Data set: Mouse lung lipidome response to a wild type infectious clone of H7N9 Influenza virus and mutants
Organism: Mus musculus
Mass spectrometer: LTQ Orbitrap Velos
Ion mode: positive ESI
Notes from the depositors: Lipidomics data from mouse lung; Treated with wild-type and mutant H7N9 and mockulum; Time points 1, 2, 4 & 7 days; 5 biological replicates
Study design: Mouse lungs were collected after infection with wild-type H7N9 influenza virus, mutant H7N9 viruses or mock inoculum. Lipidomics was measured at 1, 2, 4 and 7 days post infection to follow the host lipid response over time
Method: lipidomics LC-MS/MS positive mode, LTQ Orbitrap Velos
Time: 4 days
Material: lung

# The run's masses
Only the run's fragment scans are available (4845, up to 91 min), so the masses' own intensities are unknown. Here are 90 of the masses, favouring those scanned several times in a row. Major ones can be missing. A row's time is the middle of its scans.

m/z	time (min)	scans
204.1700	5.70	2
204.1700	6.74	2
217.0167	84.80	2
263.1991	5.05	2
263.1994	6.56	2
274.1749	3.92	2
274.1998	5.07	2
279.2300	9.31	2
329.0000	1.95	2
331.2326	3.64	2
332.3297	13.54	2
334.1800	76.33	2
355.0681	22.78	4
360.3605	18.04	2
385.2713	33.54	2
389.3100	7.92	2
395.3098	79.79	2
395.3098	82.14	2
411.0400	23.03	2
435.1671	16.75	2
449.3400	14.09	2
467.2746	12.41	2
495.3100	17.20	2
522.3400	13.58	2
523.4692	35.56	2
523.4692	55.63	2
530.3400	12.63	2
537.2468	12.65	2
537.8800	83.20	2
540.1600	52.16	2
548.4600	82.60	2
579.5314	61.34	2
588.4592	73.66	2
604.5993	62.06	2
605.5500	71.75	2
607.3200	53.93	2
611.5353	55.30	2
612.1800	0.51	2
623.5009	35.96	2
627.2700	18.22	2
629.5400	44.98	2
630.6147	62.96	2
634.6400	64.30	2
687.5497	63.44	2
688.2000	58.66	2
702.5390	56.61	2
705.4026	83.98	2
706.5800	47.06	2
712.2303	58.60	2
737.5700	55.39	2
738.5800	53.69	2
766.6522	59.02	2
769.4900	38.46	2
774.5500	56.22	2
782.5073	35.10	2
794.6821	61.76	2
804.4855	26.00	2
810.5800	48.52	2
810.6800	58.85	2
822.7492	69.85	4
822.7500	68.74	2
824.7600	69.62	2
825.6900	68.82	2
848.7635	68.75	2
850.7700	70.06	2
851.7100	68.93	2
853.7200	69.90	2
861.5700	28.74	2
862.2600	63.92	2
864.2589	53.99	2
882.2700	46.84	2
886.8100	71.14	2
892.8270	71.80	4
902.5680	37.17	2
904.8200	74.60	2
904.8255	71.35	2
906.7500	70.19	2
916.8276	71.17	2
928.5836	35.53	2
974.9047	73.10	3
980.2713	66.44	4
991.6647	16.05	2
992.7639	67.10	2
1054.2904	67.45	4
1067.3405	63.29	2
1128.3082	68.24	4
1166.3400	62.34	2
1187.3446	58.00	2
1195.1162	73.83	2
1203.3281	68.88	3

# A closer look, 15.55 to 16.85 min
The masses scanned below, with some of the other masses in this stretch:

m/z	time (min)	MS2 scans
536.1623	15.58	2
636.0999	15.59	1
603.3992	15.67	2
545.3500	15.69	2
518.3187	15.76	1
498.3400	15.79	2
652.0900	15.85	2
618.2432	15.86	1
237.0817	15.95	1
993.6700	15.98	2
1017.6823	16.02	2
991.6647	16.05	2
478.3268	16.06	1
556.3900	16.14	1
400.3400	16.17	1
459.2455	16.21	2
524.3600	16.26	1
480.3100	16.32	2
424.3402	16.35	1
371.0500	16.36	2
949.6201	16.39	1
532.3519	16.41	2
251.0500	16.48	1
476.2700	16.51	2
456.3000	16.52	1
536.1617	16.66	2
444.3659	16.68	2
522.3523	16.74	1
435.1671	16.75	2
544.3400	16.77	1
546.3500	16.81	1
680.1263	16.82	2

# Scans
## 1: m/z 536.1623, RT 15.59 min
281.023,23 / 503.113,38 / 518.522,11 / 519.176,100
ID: Reads as siloxane background ion. A better scan would help confirm this.

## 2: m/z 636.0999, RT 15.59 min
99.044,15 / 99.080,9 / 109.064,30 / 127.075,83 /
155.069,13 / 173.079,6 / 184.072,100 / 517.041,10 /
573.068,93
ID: Fragments with one fitting formula: 127.075 C7H11O2+, 109.064 C7H9O+, 99.080 C6H11O+, 99.044 C5H7O2+.

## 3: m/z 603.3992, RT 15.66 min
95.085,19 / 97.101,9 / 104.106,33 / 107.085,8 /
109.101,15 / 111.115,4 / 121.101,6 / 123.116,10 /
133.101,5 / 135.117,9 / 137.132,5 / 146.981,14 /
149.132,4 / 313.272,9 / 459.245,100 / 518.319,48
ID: Fragments with one fitting formula: 135.117 C10H15+, 133.101 C10H13+, 123.116 C9H15+, 121.101 C9H13+, 109.101 C8H13+, 107.085 C8H11+, 104.106 C5H14NO+, 97.101 C7H13+, 95.085 C7H11+.

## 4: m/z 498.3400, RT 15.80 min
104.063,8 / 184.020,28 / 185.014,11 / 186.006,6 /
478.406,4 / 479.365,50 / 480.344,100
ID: Best ion formula, uncertain: C27H48NO7+. A better scan would help confirm this. Much of the strong signal is not assigned to this ion.

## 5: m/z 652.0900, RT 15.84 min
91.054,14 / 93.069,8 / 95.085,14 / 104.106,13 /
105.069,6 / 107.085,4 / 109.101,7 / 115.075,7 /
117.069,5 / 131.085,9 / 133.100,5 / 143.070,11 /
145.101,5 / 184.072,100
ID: Candidate ion formulas, none certain: C30H22NO16+, score 0.69. Assuming C30H22NO16+: assigned product ions: 131.085 C10H11+, 117.069 C9H9+, 107.085 C8H11+, 105.069 C8H9+, 93.069 C7H9+, 91.054 C7H7+.

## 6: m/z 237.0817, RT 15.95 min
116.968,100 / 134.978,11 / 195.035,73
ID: Reads as inorganic or metal-containing ion.

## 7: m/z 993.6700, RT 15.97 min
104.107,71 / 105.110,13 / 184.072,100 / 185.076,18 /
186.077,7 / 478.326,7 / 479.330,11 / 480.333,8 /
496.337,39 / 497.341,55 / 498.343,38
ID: Best ion formula, uncertain: C48H101N2O14P2+. What was isolated is the M+2 isotope of that ion.

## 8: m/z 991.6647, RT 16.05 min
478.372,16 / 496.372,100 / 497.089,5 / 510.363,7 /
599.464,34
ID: The ion is C48H101N2O14P2+. A better scan would help confirm this.
Peak formulas, by exact mass: 496.372 C25H55NO6P+; 510.363 C25H52NO9+

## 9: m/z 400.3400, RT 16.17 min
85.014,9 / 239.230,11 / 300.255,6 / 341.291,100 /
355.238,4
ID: Best ion formula, uncertain: C23H46NO4+.

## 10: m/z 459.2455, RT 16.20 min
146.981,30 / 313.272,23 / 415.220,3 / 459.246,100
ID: Tentatively C=COP(=O)(O)OCC(O)COC(=O)CCCCCCCCCCCCCCC or a related isomer (C21H41O7P, [M+Na]+). Likely class: Glycerophospholipids.
Structure candidates for C21H41O7P [M+Na]+, most likely first: C=COP(=O)(O)OCC(O)COC(=O)CCCCCCCCCCCCCCC, p=0.25; CCCCCCCCCCCCCCCC(=O)OCC(O)COP1(=O)OCCO1 (in silico), p=0.10; none of these, p=0.65
Peak formulas, by exact mass: 146.981 C2H5NaO4P+; 313.272 C19H37O3+; 415.220 C19H37NaO6P+ loss of C2H4O; 459.246 C21H41NaO7P+ precursor

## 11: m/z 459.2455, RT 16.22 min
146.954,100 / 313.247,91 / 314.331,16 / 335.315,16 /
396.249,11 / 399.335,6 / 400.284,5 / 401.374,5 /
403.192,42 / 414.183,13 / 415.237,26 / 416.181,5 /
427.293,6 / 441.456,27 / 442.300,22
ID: Best ion formula, uncertain: C21H41NaO7P+. A better scan would help confirm this.

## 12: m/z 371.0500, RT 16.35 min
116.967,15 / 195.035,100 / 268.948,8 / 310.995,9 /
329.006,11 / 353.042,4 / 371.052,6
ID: Candidate ion formulas, none certain: C15H16FN2O4S2+, score 0.36.

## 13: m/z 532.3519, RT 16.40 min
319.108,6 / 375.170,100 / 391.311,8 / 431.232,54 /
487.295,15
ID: Losses from the precursor: C2H7N to 487.295. Candidate ion formulas, none certain: C31H51NO4P+, score 0.43.

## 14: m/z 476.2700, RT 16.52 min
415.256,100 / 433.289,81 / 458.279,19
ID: The ion is C21H44NNaO7P+. A better scan would help confirm this. Much of the strong signal is not assigned to this ion.

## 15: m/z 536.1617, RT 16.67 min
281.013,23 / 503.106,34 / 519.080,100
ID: Reads as siloxane background ion. A better scan would help confirm this.

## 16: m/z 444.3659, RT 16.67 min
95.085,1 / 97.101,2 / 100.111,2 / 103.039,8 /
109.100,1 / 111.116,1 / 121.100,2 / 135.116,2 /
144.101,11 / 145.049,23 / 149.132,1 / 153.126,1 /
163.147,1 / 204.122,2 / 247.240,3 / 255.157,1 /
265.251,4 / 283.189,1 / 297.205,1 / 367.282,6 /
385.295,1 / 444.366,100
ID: Tentatively the lipid CAR 18:0;O (C25H49NO5, [M+H]+).
Peak formulas, by exact mass: 95.085 C7H11+; 97.101 C7H13+; 100.111 C6H14N+; 103.039 C4H7O3+; 109.100 C8H13+; 111.116 C8H15+; 121.100 C9H13+; 135.116 C10H15+; 144.101 C7H14NO2+; 145.049 C6H9O4+; 149.132 C11H17+; 153.126 C10H17O+; 163.147 C12H19+; 204.122 C9H18NO4+; 265.251 C18H33O+; 367.282 C22H39O4+; 444.366 C25H50NO5+ precursor

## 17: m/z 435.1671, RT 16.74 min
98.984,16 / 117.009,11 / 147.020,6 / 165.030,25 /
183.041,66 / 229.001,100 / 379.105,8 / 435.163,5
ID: C19H33O7P2+; most likely C19H32O7P2 as [M+H]+. No structure assigned.
Structure candidates for C19H32O7P2 [M+H]+, most likely first: CC(C)(C)c1ccc(OP2OCC(CO)(COP(O)O)CO2)c(C(C)(C)C)c1 (in silico), p=0.18; none of these, p=0.82
Peak formulas, by exact mass: 98.984 H4O4P+; 147.020 C5H8O3P+; 165.030 C5H10O4P+; 229.001 C5H11O6P2+; 379.105 C15H25O7P2+ loss of C4H8; 435.163 C19H33O7P2+ precursor

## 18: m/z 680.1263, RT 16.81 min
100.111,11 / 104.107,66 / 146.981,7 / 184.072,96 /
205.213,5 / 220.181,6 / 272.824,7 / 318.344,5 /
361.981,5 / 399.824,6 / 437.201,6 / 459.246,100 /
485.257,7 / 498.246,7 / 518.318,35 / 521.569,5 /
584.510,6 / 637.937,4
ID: Fragments with one fitting formula: 104.107 C5H14NO+, 100.111 C6H14N+.

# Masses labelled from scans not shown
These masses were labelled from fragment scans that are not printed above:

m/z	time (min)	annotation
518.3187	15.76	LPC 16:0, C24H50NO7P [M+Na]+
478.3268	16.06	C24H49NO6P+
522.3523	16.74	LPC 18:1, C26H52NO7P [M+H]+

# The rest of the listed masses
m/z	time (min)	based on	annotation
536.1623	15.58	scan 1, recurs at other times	probably a siloxane background ion (perhaps background, or a peak's tail)
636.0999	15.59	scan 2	not assigned
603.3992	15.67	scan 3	not assigned
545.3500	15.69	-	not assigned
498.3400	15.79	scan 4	tentatively C27H48NO7+ (the spectrum may be mixed)
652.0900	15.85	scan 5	not assigned
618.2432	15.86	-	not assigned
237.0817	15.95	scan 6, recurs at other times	probably an inorganic or metal-containing ion (perhaps background, or a peak's tail)
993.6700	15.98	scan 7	perhaps an isotope peak of C48H101N2O14P2+
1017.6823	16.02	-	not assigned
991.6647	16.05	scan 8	probably C48H101N2O14P2+
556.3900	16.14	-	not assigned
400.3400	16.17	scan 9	tentatively C23H46NO4+
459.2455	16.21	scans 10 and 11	tentatively C=COP(=O)(O)OCC(O)COC(=O)CCCCCCCCCCCCCCC or an isomer, C21H41O7P [M+Na]+
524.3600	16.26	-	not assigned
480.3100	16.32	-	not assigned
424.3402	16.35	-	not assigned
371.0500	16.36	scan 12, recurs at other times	not assigned (perhaps background, or a peak's tail)
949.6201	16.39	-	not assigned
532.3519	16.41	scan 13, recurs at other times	not assigned (perhaps background, or a peak's tail)
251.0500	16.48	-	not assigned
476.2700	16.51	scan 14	probably C21H44NNaO7P+ (the spectrum may be mixed)
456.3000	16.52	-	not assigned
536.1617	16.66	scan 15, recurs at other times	probably a siloxane background ion (perhaps background, or a peak's tail)
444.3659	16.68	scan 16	tentatively CAR 18:0;O, C25H49NO5 [M+H]+
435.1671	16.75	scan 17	probably C19H32O7P2 [M+H]+
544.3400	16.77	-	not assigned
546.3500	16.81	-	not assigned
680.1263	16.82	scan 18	not assigned